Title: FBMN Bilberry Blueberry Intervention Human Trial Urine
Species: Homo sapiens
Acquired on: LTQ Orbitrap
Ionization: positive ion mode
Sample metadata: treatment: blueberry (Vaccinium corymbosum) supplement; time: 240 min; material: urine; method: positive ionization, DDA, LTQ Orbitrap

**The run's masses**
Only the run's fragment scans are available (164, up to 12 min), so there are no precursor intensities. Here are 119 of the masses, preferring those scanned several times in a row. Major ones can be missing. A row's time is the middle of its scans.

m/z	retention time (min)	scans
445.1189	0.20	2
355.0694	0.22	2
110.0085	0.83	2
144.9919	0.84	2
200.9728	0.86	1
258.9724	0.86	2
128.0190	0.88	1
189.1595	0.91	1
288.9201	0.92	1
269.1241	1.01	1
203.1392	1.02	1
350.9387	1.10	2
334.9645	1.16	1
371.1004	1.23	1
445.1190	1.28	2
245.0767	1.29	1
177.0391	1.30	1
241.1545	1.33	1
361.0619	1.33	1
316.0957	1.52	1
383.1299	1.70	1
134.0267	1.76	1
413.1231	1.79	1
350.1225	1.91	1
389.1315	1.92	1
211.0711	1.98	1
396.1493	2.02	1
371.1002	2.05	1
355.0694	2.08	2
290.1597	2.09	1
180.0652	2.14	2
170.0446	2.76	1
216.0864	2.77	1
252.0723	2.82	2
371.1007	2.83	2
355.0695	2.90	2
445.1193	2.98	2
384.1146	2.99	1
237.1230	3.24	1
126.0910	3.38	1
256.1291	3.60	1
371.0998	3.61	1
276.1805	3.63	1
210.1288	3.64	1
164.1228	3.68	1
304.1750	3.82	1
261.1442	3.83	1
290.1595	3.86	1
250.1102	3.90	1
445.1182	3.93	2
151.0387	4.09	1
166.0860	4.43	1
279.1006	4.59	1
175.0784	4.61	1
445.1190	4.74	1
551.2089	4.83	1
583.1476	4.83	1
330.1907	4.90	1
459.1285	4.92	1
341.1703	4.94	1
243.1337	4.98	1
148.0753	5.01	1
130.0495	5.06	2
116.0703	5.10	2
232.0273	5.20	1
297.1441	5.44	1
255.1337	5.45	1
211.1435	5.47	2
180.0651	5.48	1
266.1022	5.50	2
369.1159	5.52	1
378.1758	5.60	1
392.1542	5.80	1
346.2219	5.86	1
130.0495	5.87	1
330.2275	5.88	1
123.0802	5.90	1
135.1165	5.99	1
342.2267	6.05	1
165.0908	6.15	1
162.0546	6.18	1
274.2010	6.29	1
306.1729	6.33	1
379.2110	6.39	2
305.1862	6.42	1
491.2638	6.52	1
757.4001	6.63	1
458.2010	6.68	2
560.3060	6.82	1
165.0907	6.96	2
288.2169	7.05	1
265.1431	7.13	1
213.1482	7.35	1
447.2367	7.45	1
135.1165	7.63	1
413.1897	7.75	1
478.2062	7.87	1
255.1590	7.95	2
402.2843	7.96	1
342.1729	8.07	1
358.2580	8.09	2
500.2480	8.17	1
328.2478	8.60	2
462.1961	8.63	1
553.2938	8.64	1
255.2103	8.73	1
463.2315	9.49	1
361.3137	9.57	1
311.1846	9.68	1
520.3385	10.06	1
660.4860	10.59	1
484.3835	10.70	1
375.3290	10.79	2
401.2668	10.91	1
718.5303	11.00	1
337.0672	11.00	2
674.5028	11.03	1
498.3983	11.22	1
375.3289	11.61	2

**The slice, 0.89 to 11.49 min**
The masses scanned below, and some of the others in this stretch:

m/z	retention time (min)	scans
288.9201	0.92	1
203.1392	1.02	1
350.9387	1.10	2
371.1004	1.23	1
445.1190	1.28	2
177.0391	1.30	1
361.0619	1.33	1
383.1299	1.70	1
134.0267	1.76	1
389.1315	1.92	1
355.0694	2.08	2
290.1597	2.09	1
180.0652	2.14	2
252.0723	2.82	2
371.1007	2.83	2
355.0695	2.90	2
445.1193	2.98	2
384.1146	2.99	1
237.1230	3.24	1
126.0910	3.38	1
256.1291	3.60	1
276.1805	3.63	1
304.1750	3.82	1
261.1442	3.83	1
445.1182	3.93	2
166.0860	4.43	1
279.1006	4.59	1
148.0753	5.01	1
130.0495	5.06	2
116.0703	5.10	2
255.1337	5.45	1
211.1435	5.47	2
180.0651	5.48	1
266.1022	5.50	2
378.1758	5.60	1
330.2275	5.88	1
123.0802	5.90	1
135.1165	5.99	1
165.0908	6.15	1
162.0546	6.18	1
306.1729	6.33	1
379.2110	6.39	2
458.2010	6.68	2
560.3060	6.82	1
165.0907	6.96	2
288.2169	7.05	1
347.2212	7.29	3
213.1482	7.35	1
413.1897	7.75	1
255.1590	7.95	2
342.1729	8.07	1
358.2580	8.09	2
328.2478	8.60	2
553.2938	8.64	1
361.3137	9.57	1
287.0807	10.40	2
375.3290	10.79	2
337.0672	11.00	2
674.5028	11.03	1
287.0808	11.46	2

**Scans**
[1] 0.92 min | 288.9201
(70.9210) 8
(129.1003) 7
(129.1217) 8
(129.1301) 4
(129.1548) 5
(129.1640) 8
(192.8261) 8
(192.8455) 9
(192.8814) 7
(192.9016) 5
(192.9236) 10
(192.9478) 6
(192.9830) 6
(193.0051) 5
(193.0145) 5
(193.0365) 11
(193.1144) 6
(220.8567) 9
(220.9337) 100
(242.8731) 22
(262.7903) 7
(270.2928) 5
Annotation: Reads as inorganic or metal-containing ion. (p = 0.65)

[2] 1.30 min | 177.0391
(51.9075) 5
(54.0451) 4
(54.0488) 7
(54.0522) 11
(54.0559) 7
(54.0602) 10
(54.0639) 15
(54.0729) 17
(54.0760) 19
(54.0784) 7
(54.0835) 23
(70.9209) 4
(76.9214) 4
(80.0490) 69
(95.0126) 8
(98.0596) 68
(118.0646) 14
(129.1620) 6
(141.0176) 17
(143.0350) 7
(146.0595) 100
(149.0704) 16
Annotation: Losses from the precursor: 2 H2O to 141.0176. C6H9O6+; most likely C6H8O6 as [M+H]+. No structure assigned. Much of the strong signal is not assigned to this ion.

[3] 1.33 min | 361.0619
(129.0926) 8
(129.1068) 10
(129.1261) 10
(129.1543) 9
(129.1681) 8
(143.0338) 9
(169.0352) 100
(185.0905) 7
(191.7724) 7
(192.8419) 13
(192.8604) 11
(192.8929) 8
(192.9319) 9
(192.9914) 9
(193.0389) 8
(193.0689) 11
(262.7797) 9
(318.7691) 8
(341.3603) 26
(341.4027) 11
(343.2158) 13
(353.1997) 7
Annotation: Tentative formulas, best first: C18H12F3N2OS+ 0.32.

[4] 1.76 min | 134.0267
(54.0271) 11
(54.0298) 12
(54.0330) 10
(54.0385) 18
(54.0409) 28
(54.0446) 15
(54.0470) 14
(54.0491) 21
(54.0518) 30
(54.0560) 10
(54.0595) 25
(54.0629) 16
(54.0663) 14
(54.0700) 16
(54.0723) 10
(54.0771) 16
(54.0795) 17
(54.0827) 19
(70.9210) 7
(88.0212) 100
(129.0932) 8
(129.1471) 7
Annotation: Losses from the precursor: CH2O2 to 88.0212. C4H8NO2S+; most likely C4H7NO2S as [M+H]+. No structure assigned. Much of the strong signal is not assigned to this ion.

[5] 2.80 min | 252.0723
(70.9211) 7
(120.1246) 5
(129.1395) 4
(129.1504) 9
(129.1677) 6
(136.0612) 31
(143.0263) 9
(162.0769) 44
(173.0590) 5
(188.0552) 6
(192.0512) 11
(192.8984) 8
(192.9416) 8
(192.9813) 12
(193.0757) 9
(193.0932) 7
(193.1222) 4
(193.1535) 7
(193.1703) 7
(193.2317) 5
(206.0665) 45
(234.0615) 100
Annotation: Losses from the precursor: H2O to 234.0615, CH2O2 to 206.0665, C2H4O2 to 192.0512. C9H10N5O4+; most likely C9H9N5O4 as [M+H]+. No structure assigned. This scan alone may not settle the call. (p = 0.79).
Structure candidates for C9H9N5O4 [M+H]+, most likely first:
  27% 2-(9H-purin-6-ylamino)butanedioic acid, O=C(O)CC(Nc1ncnc2[nH]cnc12)C(=O)O
  73% not listed

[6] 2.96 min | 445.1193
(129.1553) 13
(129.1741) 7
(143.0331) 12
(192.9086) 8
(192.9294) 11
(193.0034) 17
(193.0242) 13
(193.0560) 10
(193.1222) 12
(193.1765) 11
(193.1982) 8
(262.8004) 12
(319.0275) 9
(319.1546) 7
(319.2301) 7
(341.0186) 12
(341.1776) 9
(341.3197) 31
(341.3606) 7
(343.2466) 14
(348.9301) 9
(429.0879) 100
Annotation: Reads as siloxane background ion. This scan alone may not settle the call. (p = 0.93)

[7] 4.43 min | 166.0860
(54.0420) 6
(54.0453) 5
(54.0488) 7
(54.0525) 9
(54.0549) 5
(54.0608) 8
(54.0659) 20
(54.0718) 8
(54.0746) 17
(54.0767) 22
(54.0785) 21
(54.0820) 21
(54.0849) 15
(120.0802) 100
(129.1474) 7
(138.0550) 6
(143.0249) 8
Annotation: Losses from the precursor: CH2O2 to 120.0802. C9H12NO2+; most likely C9H11NO2 as [M+H]+. No structure assigned. Much of the strong signal is not assigned to this ion.

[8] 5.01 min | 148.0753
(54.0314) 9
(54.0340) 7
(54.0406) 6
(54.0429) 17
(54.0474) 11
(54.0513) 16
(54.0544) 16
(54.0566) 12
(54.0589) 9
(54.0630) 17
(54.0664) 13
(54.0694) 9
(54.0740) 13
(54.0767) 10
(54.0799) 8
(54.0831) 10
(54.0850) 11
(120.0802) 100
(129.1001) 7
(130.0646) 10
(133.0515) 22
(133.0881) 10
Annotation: Losses from the precursor: H2O to 130.0646, CO to 120.0802. Ion formula C9H10NO+; adduct and structure open.

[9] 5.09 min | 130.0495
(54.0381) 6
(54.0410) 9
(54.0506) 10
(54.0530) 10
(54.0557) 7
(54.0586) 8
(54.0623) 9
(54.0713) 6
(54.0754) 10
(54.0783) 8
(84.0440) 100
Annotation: Losses from the precursor: CH2O2 to 84.0440. C5H8NO3+; most likely C5H7NO3 as [M+H]+. No structure assigned. (p = 0.74).
Structure candidates for C5H7NO3 [M+H]+, most likely first:
  10% Pyroglutamic acid, O=C1CCC(C(=O)O)N1
  10% 4-hydroxy-2,3-dihydro-1H-pyrrole-2-carboxylic acid, O=C(O)C1CC(O)=CN1
  80% not listed

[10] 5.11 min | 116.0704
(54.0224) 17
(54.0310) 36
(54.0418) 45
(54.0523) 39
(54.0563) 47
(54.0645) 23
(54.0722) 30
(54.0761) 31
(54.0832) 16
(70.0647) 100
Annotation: Losses from the precursor: CH2O2 to 70.0647. Tentatively Proline, O=C(O)C1CCCN1 or a related isomer (C5H9NO2, [M+H]+). Much of the strong signal is not assigned to this ion.

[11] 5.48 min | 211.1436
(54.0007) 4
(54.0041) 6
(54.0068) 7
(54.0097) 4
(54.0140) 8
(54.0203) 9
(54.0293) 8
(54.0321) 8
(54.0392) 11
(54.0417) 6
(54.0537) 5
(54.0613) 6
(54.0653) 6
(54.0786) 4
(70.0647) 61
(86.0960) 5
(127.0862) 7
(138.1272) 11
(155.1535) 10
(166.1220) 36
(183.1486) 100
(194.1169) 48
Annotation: Losses from the precursor: NH3 to 194.1169, CO to 183.1486, CH3NO to 166.1220. Tentatively Cyclo(proline-leucine), CC(C)CC1NC(=O)C2CCCN2C1=O or a related isomer (C11H18N2O2, [M+H]+). (p = 0.57) Likely class: Carboxylic acids and derivatives.

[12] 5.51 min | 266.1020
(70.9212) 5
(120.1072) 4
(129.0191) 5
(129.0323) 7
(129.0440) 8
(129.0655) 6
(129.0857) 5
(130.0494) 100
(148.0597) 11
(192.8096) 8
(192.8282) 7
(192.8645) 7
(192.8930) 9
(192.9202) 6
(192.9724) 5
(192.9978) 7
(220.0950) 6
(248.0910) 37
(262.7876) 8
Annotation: C13H16NO5+; most likely C13H15NO5 as [M+H]+. No structure assigned. (p = 0.95).
Structure candidates for C13H15NO5 [M+H]+, most likely first:
  21% N-Phenylacetylglutamic acid, O=C(O)CCC(NC(=O)Cc1ccccc1)C(=O)O
  79% not listed

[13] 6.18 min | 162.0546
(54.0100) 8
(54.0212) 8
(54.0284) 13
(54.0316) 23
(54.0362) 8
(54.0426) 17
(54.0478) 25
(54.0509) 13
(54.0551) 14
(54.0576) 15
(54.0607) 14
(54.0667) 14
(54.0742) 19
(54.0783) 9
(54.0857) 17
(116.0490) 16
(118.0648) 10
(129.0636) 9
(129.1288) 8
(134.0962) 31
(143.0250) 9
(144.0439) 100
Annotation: Losses from the precursor: H2O to 144.0439, CH2O2 to 116.0490. C9H8NO2+; most likely C9H7NO2 as [M+H]+. No structure assigned. Much of the strong signal is not assigned to this ion.

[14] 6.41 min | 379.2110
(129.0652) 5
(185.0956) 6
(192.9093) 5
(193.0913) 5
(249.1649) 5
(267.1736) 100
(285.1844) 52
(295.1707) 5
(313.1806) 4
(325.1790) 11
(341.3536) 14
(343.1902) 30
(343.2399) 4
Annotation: C21H31O6+; most likely C21H30O6 as [M+H]+. No structure assigned. (p = 0.96).
Structure candidates for C21H30O6 [M+H]+, most likely first:
  24% 6-beta-Hydroxycortisol, CC12CCC(=O)C=C1C(O)CC1C2C(O)CC2(C)C1CCC2(O)C(=O)CO
  17% 18-hydroxycortisol, CC12CCC(=O)C=C1CCC1C2C(O)CC2(CO)C1CCC2(O)C(=O)CO
  8% CC12C=CC(=O)CC1(O)CCC1C2C(O)CC2(C)C1CCC2(O)C(=O)CO
  7% CC12CCC(=O)C=C1CC(O)C1C2C(O)CC2(C)C1CCC2(O)C(=O)CO
  5% CC12CCC(=O)C=C1CCC1C2C(O)CC2(C)C1CCC2(O)C(=O)C(O)O
  39% not listed

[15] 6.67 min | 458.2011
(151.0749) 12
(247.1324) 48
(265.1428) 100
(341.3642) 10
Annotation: C21H32NO10+; most likely C21H28O10 as [M+NH4]+. No structure assigned. This scan alone may not settle the call. (p = 0.77)

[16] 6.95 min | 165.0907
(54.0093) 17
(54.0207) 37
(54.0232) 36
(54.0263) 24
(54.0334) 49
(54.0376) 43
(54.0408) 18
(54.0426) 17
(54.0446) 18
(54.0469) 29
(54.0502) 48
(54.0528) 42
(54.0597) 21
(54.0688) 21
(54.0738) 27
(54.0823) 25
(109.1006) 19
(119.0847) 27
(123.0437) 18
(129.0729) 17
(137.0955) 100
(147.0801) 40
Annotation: Losses from the precursor: H2O to 147.0801, CO to 137.0955, C3H6 to 123.0437, CH2O2 to 119.0847. Ion formula C10H13O2+; adduct and structure open. Much of the strong signal is not assigned to this ion.

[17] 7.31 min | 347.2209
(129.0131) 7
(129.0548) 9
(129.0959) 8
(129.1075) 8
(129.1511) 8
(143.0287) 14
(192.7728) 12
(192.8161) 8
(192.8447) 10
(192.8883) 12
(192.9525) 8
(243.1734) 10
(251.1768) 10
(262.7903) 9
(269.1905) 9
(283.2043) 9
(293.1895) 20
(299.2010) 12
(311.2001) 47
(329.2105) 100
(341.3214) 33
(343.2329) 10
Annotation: Ion formula C21H31O4+; adduct and structure open. (p = 1.00).
Structure candidates for C21H30O4 [M+H]+, most likely first:
  4% CC(=O)C1CCC2C3=CC(=O)C4CC(O)CCC4(C)C3C(O)CC12C
  4% 6beta,11alpha-Dihydroxyprogesterone, CC(=O)C1CCC2C3CC(O)C4=CC(=O)CCC4(C)C3C(O)CC12C
  3% Corticosterone, CC12CCC(=O)C=C1CCC1C2C(O)CC2(C)C(C(=O)CO)CCC12
  89% not listed

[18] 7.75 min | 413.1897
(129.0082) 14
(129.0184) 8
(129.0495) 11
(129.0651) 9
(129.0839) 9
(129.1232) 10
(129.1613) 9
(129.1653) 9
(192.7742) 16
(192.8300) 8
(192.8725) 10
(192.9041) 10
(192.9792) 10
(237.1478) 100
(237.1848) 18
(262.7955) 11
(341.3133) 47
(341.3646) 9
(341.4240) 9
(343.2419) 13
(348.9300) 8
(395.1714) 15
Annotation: Tentatively Cinalukast, CCC(CC)(CC(=O)Nc1cccc(C=Cc2nc(C3CCC3)cs2)c1)C(=O)O (C23H28N2O3S, [M+H]+). Much of the strong signal is not assigned to this ion.

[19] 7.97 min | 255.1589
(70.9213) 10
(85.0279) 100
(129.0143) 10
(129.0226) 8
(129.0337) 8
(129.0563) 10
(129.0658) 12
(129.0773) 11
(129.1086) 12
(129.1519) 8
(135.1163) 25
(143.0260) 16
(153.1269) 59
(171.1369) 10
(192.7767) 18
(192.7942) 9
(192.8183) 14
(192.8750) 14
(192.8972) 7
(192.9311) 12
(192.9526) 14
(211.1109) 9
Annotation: Ion formula C14H23O4+; adduct and structure open. (p = 0.95).
Structure candidates for C14H22O4 [M+H]+, most likely first:
  13% (5-oxooxolan-3-yl) 2,4-diethylcyclopentane-1-carboxylate, CCC1CC(CC)C(C(=O)OC2COC(=O)C2)C1
  4% 7-deoxybotrylactone, CC1CC2(C)OC(C)(C1)C1(C)OC(=O)C(C)C2O1
  83% not listed

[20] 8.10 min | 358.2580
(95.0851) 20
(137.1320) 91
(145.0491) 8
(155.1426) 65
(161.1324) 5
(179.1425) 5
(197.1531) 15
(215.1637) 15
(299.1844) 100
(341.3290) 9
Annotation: Ion formula C19H36NO5+; adduct and structure open. (p = 0.99)

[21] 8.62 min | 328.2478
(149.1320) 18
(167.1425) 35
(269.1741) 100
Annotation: Ion formula C18H34NO4+; adduct and structure open. (p = 1.00) Likely class: Fatty Acyls.

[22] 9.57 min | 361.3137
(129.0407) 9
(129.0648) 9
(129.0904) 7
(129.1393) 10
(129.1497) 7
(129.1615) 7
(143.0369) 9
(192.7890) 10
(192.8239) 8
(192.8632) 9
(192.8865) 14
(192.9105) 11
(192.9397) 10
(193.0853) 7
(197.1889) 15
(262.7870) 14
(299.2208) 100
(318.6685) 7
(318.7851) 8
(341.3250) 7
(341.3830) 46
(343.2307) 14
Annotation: Not annotated.

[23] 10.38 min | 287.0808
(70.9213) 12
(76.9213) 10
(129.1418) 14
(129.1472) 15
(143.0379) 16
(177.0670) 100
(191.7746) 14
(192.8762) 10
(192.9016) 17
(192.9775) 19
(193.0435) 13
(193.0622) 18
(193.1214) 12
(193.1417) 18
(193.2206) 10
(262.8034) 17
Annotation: Ion formula probably C9H21O6P2+. This scan alone may not settle the call.

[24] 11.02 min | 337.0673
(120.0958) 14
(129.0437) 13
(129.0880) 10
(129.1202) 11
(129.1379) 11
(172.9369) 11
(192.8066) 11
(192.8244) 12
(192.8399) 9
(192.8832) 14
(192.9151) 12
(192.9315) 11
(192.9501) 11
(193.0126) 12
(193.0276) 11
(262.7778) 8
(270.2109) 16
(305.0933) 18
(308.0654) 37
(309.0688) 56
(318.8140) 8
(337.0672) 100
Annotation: Ion formula probably C23H13OS+. This scan alone may not settle the call.

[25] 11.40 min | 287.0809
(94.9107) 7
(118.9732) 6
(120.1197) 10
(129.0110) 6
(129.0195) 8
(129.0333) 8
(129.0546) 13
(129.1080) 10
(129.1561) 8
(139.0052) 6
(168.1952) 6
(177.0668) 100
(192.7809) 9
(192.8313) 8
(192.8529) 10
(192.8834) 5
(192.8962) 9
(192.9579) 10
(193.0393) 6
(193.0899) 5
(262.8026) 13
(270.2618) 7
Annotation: Ion formula probably C9H21O6P2+. (p = 0.58).
Structure candidates for C9H20O6P2 [M+H]+, most likely first:
  38% CCC1(COP(C)(=O)OC)COP(C)(=O)OC1
  62% not listed

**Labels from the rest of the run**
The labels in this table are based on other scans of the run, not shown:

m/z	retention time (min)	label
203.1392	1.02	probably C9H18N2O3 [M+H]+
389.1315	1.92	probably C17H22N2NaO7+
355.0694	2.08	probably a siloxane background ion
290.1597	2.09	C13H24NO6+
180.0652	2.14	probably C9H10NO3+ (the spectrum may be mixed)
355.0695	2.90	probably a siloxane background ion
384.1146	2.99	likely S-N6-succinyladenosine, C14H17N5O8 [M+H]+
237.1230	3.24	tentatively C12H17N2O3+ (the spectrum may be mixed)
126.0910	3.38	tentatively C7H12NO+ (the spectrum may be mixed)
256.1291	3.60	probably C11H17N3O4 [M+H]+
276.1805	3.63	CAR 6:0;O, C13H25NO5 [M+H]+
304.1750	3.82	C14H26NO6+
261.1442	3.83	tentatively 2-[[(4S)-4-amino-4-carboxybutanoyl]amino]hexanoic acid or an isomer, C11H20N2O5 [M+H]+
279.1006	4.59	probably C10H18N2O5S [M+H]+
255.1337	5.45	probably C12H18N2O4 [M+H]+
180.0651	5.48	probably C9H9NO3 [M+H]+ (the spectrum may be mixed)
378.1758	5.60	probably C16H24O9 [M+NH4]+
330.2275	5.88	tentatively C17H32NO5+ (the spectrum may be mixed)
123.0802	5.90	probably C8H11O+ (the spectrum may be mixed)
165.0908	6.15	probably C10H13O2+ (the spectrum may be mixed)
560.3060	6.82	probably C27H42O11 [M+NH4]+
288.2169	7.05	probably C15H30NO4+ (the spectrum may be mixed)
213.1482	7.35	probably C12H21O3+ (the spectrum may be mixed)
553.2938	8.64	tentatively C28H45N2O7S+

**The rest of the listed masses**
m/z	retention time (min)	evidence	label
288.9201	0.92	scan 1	probably an inorganic or metal-containing ion
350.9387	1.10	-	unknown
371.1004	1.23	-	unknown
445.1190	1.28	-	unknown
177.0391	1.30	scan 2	probably C6H8O6 [M+H]+ (the spectrum may be mixed)
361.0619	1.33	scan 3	unknown
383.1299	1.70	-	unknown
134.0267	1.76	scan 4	probably C4H7NO2S [M+H]+ (the spectrum may be mixed)
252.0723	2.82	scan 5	probably C9H9N5O4 [M+H]+
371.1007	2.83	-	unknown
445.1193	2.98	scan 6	probably a siloxane background ion
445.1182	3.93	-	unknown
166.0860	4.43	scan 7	probably C9H11NO2 [M+H]+ (the spectrum may be mixed)
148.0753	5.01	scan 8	probably C9H10NO+
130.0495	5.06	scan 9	probably C5H7NO3 [M+H]+
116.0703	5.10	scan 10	tentatively Proline or an isomer, C5H9NO2 [M+H]+ (the spectrum may be mixed)
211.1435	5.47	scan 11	tentatively Cyclo(proline-leucine) or an isomer, C11H18N2O2 [M+H]+
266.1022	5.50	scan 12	probably C13H15NO5 [M+H]+
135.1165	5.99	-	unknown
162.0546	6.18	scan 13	probably C9H7NO2 [M+H]+ (the spectrum may be mixed)
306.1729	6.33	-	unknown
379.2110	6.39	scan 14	probably C21H30O6 [M+H]+
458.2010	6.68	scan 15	probably C21H28O10 [M+NH4]+
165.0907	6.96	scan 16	probably C10H13O2+ (the spectrum may be mixed)
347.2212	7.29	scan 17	C21H31O4+
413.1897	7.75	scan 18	tentatively Cinalukast, C23H28N2O3S [M+H]+ (the spectrum may be mixed)
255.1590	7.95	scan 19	C14H23O4+
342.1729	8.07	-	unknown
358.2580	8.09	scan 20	C19H36NO5+
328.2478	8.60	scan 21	C18H34NO4+
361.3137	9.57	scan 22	unknown
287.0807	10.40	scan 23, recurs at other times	tentatively C9H21O6P2+ (perhaps background, or a peak's tail)
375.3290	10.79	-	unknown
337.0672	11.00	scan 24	tentatively C23H13OS+
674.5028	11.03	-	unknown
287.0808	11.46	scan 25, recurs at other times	tentatively C9H21O6P2+ (perhaps background, or a peak's tail)